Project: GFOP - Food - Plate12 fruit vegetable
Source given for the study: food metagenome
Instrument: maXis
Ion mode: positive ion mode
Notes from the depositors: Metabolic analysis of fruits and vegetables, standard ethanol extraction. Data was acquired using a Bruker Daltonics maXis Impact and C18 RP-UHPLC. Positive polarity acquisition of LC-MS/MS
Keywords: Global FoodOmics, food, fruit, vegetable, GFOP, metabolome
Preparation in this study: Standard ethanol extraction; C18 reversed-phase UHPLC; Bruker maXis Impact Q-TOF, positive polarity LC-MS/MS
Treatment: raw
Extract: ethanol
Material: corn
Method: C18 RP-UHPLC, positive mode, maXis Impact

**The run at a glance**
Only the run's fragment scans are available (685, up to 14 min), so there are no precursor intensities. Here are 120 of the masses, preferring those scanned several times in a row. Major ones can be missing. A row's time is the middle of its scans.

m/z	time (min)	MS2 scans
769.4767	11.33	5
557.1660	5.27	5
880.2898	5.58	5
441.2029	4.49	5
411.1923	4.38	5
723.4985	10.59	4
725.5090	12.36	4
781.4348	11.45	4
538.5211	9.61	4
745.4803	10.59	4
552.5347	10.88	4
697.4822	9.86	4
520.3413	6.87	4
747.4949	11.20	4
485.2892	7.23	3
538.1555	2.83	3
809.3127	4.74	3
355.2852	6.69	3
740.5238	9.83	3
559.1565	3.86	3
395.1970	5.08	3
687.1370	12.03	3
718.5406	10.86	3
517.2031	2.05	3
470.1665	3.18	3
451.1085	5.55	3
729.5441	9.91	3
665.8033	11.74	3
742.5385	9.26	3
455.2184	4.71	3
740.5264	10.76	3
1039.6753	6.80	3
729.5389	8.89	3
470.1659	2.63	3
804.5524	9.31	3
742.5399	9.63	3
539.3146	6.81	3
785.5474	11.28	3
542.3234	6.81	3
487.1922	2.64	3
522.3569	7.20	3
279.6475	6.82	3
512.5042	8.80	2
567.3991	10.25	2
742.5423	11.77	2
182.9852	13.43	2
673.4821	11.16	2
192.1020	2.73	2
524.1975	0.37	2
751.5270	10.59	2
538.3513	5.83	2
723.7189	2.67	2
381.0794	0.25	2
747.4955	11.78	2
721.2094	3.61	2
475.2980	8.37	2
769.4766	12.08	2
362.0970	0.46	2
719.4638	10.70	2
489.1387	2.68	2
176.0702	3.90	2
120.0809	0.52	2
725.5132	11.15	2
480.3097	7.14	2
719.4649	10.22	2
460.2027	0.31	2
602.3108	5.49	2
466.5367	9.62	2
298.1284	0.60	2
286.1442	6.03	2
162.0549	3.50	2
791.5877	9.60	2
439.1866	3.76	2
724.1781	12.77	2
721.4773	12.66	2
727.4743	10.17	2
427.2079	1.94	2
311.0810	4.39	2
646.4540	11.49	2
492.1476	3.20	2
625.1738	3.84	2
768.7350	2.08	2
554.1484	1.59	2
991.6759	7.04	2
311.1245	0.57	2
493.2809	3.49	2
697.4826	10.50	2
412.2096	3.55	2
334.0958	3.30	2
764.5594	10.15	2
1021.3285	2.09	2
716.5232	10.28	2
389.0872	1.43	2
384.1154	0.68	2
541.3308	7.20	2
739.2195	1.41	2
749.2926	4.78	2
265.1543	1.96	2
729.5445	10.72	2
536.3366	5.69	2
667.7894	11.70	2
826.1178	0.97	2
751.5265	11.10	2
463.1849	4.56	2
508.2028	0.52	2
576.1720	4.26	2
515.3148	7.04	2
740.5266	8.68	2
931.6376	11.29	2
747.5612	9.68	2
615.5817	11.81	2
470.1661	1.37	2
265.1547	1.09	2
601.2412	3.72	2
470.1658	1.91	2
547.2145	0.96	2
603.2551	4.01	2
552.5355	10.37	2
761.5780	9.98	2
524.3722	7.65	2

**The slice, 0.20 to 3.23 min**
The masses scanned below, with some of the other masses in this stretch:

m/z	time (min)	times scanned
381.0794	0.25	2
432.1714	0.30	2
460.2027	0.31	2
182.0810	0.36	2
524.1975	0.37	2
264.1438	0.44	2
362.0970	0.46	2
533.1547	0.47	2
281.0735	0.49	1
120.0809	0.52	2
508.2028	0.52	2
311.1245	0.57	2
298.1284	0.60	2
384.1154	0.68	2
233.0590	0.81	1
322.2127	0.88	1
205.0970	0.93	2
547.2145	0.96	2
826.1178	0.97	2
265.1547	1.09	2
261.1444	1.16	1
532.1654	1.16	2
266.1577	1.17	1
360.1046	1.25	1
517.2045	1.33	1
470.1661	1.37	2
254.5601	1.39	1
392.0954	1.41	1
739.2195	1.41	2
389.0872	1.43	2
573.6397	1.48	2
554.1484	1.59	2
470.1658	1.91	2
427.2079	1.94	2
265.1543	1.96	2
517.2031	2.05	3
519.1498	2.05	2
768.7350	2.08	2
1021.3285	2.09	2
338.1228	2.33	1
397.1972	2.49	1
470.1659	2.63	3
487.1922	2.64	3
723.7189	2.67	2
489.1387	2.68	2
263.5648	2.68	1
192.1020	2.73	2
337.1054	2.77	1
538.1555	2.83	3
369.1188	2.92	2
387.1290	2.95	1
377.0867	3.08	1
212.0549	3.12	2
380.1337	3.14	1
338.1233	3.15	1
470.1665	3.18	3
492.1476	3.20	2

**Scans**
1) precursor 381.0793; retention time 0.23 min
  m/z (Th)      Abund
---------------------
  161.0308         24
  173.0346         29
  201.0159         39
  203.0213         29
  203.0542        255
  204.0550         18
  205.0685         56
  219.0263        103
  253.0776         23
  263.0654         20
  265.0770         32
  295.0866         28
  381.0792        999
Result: Precursor loses C6H10O5 to 219.0263, C6H12O6 to 201.0159.

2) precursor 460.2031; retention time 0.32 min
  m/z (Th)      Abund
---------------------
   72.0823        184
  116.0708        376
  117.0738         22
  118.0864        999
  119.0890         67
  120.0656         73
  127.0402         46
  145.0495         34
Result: Formula candidates: C21H34NO8S+, score 0.09. Small ions: 120.0656 C4H10NO3+, 118.0864 C5H12NO2+, 116.0708 C5H10NO2+.

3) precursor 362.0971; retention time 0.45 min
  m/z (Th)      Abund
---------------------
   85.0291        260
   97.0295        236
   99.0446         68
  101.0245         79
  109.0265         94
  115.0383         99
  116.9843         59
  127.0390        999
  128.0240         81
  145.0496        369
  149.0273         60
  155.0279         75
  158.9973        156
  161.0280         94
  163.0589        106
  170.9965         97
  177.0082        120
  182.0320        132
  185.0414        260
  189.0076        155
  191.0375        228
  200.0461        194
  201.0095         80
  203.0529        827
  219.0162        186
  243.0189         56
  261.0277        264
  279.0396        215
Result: Precursor loses C6H12O6 to 182.0320. Small ions: 97.0295 C5H5O2+, 85.0291 C4H5O2+.

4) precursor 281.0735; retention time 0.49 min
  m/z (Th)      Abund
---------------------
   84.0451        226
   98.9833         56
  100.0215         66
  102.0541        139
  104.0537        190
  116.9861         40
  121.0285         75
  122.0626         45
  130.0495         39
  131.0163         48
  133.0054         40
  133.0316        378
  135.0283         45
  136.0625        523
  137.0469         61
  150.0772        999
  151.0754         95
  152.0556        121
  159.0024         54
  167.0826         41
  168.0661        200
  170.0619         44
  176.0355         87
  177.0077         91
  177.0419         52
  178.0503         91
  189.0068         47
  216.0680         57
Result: Small ions: 102.0541 C4H8NO2+, 84.0451 C4H6NO+. Often a marker: 84.0451 (glutamate or glutamine fragment); isomers are possible.

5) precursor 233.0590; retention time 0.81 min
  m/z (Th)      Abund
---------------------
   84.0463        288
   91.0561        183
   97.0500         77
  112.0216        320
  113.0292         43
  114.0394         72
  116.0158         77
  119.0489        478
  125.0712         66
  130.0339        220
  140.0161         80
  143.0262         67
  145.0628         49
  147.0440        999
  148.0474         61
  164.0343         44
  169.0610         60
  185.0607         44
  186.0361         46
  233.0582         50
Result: Tentative composition C8H13N2O4S+. This spectrum alone may not be enough to confirm it.

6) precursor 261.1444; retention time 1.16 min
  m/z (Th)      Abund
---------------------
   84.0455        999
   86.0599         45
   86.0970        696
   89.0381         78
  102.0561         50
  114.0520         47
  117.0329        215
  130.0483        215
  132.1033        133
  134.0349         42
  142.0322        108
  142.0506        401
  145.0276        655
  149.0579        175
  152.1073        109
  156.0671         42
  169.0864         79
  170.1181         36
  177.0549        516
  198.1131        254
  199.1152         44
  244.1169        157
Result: Likely gamma-Glutamylleucine, CC(C)CC(NC(=O)CCC(N)C(=O)O)C(=O)O or a close isomer (C11H20N2O5, [M+H]+). Confidence 0.87. Likely class: Carboxylic acids and derivatives.
Candidates for C11H20N2O5 [M+H]+, with the chance of each:
- gamma-Glutamylleucine, CC(C)CC(NC(=O)CCC(N)C(=O)O)C(=O)O, p=45%
- gamma-Glu-Ile, CCC(C)C(NC(=O)CCC(N)C(=O)O)C(=O)O, p=5%
- CC(C)CC(NC(CCC(N)=O)C(=O)O)C(=O)O, p=4%
- Glu-Leu, CC(C)CC(NC(=O)C(N)CCC(=O)O)C(=O)O, p=3%
- something else, p=43%
Annotated peaks:
- 244.1169 = C11H18NO5+
- 198.1131 = C10H16NO3+
- 169.0864 = C9H13O3+
- 152.1073 = C9H14NO+
- 142.0506 = C6H8NO3+
- 132.1033 = C6H14NO2+
- 117.0329 = C8H5O+
- 102.0561 = C4H8NO2+
- 89.0381 = C7H5+
- 86.0970 = C5H12N+
- 86.0599 = C4H8NO+
- 84.0455 = C4H6NO+

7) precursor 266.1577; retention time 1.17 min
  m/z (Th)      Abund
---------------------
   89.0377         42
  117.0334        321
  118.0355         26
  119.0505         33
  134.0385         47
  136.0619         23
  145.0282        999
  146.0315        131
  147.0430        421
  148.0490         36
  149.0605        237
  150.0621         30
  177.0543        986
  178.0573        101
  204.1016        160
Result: Likely Feruloylputrescine, COc1cc(C=CC(=O)NCCCCN)ccc1O (C14H20N2O3, [M+H]+). The selected precursor is its M+1 isotope peak. Confidence 0.73.

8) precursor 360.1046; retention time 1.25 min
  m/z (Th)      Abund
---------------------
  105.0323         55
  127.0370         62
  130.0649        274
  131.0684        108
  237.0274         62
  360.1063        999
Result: Formula candidates: C13H18N3O9+, score 0.32. Small ions: 130.0649 C9H8N+. Often a marker: 130.0649 (indole methylene); isomers are possible.

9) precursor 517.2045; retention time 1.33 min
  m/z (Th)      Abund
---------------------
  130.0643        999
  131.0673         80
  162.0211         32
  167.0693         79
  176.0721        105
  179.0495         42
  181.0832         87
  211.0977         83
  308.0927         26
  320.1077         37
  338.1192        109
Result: [M+NH4]+ of C22H29NO12; a weak lead is O=C(Cc1c[nH]c2ccccc12)OC1C(O)C(O)C(O)C(OC2OC(CO)C(O)C(O)C2O)C1O or something close to it. Confidence 0.51. Likely class: Indoles and derivatives.
Candidates for C22H29NO12 [M+NH4]+, with the chance of each:
- O=C(Cc1c[nH]c2ccccc12)OC1C(O)C(O)C(O)C(OC2OC(CO)C(O)C(O)C2O)C1O, p=13%
- O=C(Cc1c[nH]c2ccccc12)OC1C(O)C(O)C(OC2OC(CO)C(O)C(O)C2O)C(O)C1O, p=9%
- O=C(Cc1c[nH]c2ccccc12)OC1C(O)C(O)C(O)C(O)C1OC1OC(CO)C(O)C(O)C1O, p=3%
- something else, p=75%
Annotated peaks:
- 211.0977 = C11H15O4+
- 181.0832 = C5H13N2O5+
- 179.0495 = C13H7O+
- 176.0721 = C10H10NO2+
- 167.0693 = C9H11O3+
- 130.0643 = C9H8N+

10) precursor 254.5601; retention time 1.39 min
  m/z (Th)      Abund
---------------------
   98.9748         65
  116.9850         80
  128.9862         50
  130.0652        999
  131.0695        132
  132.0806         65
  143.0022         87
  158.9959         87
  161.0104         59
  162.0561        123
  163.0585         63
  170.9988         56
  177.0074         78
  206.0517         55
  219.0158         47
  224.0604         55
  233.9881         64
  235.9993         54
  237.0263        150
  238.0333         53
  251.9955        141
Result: Not annotated.

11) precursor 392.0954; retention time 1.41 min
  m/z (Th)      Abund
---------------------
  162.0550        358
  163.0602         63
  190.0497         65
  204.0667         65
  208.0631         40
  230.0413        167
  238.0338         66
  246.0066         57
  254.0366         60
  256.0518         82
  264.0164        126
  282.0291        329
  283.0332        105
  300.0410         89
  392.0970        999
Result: Composition C16H19NNaO9+; not identified further. Another ion of the same compound would help confirm this.

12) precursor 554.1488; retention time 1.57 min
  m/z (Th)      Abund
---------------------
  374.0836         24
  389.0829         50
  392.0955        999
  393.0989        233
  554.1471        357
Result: Tentative composition C22H29NNaO14+. Confidence 0.79.
Annotated peaks:
- 554.1471 = C22H29NNaO14+ precursor
- 392.0955 = C16H19NNaO9+
- 389.0829 = C17H18NaO9+

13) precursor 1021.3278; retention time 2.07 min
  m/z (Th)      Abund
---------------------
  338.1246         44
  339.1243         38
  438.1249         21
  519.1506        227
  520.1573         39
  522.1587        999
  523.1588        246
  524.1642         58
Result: Composition C44H58N2NaO24+; not identified further. Another ion of the same compound would help confirm this. Much of the strong signal is not assigned to this ion.

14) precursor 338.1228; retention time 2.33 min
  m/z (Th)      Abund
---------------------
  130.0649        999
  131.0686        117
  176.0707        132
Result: [M+H]+ of C16H19NO7; a weak lead is 1-DL-(Indole-3-acetyl)-myo-inositol, O=C(Cc1c[nH]c2ccccc12)OC1C(O)C(O)C(O)C(O)C1O or something close to it. Confidence 0.51. Likely class: Indoles and derivatives.
Candidates for C16H19NO7 [M+H]+, with the chance of each:
- 1-DL-(Indole-3-acetyl)-myo-inositol, O=C(Cc1c[nH]c2ccccc12)OC1C(O)C(O)C(O)C(O)C1O, p=26%
- Iaa-glucose, O=C(Cc1c[nH]c2ccccc12)OC1OC(CO)C(O)C(O)C1O, p=15%
- something else, p=59%
Annotated peaks:
- 176.0707 = C10H10NO2+
- 130.0649 = C9H8N+

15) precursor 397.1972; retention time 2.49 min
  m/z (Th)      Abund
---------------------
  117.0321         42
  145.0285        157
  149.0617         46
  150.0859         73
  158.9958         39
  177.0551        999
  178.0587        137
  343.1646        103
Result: Ion C19H29N2O7+, likely [M+H]+ of C19H28N2O7; structure open. Confidence 0.80.
Annotated peaks:
- 343.1646 = C19H23N2O4+
- 177.0551 = C10H9O3+
- 145.0285 = C9H5O2+

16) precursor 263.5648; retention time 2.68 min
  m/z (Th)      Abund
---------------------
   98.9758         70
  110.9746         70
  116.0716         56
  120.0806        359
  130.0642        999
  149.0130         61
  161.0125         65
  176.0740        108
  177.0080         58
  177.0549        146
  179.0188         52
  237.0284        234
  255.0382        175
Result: Unknown.

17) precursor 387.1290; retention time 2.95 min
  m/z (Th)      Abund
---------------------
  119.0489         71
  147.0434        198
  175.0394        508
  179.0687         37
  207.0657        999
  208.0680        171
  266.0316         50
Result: Ion C17H23O10+, likely [M+H]+ of C17H22O10; structure open. Confidence 0.99. Likely class: Cinnamic acids and derivatives.
Candidates for C17H22O10 [M+H]+, with the chance of each:
- COc1cc(C=CC(=O)OCC2OC(O)C(O)C(O)C2O)cc(OC)c1O, p=11%
- Sinapoylhexoside, COc1cc(C=CC(=O)OC2OC(CO)C(O)C(O)C2O)cc(OC)c1O, p=10%
- something else, p=79%
Annotated peaks:
- 207.0657 = C11H11O4+
- 175.0394 = C10H7O3+
- 147.0434 = C9H7O2+
- 119.0489 = C8H7O+

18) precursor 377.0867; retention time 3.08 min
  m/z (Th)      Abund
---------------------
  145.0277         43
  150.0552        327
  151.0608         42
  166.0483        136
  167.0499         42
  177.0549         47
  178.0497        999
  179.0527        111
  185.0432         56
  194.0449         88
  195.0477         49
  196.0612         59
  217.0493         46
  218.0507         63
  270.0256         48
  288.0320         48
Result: Tentative composition C16H18NaO9+. A better scan would help confirm this. Much of the strong signal is not assigned to this ion.

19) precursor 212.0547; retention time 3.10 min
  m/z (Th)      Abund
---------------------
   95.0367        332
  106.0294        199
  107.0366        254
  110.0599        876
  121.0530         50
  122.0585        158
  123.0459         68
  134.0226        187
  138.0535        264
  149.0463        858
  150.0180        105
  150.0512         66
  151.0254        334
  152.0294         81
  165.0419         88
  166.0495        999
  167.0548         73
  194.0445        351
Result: Likely DIMBOA, COc1ccc2c(c1)OC(O)C(=O)N2O (C9H9NO5, [M+H]+). Confidence 0.76. Likely class: Benzoxazines.
Candidates for C9H9NO5 [M+H]+, with the chance of each:
- DIMBOA, COc1ccc2c(c1)OC(O)C(=O)N2O, p=76%
- something else, p=24%
Annotated peaks:
- 194.0445 = C9H8NO4+
- 166.0495 = C8H8NO3+
- 151.0254 = C7H5NO3+•
- 150.0180 = C7H4NO3+
- 149.0463 = C8H7NO2+•
- 110.0599 = C6H8NO+
- 107.0366 = C6H5NO+•
- 106.0294 = C6H4NO+
- 95.0367 = C5H5NO+•

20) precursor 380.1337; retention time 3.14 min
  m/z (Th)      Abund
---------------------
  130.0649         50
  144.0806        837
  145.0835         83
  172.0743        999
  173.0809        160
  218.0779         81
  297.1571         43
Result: Ion C18H22NO8+, likely [M+H]+ of C18H21NO8; structure open. Confidence 0.79.
Annotated peaks:
- 173.0809 = C8H13O4+
- 144.0806 = C10H10N+
- 130.0649 = C9H8N+

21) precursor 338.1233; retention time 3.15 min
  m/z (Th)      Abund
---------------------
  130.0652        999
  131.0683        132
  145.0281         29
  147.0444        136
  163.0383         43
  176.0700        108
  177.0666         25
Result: Ion C16H20NO7+, likely [M+H]+ of C16H19NO7; structure open. Confidence 0.88.
Candidates for C16H19NO7 [M+H]+, with the chance of each:
- Iaa-glucose, O=C(Cc1c[nH]c2ccccc12)OC1OC(CO)C(O)C(O)C1O, p=35%
- 1-DL-(Indole-3-acetyl)-myo-inositol, O=C(Cc1c[nH]c2ccccc12)OC1C(O)C(O)C(O)C(O)C1O, p=6%
- something else, p=59%
Annotated peaks:
- 176.0700 = C10H10NO2+
- 163.0383 = C9H7O3+
- 147.0444 = C9H7O2+
- 130.0652 = C9H8N+

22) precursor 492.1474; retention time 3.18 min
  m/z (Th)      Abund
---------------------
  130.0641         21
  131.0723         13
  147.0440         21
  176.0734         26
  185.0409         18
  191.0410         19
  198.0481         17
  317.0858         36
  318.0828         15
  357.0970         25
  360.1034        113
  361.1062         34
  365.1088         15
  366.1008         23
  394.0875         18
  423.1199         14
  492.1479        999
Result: Tentative composition C21H27NNaO11+. Confidence 0.70.
Annotated peaks:
- 492.1479 = C21H27NNaO11+ precursor
- 366.1008 = C11H21NNaO11+
- 365.1088 = C14H21O11+
- 318.0828 = C12H16NO9+
- 147.0440 = C9H7O2+
- 131.0723 = C9H9N+•
- 130.0641 = C7H9NNa+

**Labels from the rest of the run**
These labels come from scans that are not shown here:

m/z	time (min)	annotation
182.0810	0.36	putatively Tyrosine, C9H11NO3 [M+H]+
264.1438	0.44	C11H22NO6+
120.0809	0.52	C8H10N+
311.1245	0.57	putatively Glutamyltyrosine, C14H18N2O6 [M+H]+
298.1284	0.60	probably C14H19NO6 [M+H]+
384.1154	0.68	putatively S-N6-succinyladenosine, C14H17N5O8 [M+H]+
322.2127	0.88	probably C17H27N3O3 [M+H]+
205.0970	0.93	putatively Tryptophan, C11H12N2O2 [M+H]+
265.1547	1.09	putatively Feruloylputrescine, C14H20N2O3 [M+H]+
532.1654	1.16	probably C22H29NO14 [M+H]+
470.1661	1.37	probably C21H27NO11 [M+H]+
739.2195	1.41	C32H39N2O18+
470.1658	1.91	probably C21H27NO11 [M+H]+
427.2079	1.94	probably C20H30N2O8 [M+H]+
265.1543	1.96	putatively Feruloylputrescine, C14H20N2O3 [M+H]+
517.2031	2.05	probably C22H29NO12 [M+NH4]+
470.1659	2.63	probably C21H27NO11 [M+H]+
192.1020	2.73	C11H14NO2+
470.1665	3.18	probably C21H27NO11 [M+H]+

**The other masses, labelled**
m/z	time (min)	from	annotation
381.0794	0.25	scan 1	unassigned
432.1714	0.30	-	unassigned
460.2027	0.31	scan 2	unassigned
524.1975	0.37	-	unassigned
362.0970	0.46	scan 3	unassigned
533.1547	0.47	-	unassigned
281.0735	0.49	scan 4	unassigned
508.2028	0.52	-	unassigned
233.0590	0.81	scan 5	tentatively C8H13N2O4S+
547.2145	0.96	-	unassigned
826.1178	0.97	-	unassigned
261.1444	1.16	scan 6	likely gamma-Glutamylleucine or an isomer, C11H20N2O5 [M+H]+
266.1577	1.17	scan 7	perhaps an isotope peak of C14H21N2O3+
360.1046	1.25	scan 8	unassigned
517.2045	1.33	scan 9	tentatively O=C(Cc1c[nH]c2ccccc12)OC1C(O)C(O)C(O)C(OC2OC(CO)C(O)C(O)C2O)C1O or an isomer, C22H29NO12 [M+NH4]+
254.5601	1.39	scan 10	unassigned
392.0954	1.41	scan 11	probably C16H19NNaO9+
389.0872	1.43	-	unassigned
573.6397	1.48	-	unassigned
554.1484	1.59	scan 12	tentatively C22H29NNaO14+
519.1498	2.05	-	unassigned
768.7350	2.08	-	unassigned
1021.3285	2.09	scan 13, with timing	probably [2M+Na]+ of the molecule that gives 517.2031 (C22H29NO12)
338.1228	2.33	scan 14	tentatively 1-DL-(Indole-3-acetyl)-myo-inositol or an isomer, C16H19NO7 [M+H]+
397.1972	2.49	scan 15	probably C19H28N2O7 [M+H]+
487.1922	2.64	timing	probably [M+NH4]+ of the molecule that gives 470.1659 (C21H27NO11)
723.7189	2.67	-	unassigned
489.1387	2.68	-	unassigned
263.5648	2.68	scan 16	unassigned
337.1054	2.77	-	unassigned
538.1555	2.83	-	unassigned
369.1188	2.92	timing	probably [M+H-H2O]+ of the molecule that gives 387.1290 (C17H22O10)
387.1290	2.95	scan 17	probably C17H22O10 [M+H]+
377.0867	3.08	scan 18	tentatively C16H18NaO9+ (the spectrum may be mixed)
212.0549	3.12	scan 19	likely DIMBOA, C9H9NO5 [M+H]+
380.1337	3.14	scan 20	probably C18H21NO8 [M+H]+
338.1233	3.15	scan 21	probably C16H19NO7 [M+H]+
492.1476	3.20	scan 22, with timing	probably [M+Na]+ of the molecule that gives 470.1665 (C21H27NO11)

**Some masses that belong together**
- At 2.05 min, 2 masses probably come from one molecule, C22H29NO12: 517.2031 [M+NH4]+ and 1021.3285 [2M+Na]+.
- At 2.63 min, 2 masses probably come from one molecule, C21H27NO11: 470.1659 [M+H]+ and 487.1922 [M+NH4]+.
- At 2.95 min, 2 masses probably come from one molecule, C17H22O10: 387.1290 [M+H]+ and 369.1188 [M+H-H2O]+.
- At 3.18 min, 2 masses probably come from one molecule, C21H27NO11: 470.1665 [M+H]+ and 492.1476 [M+Na]+.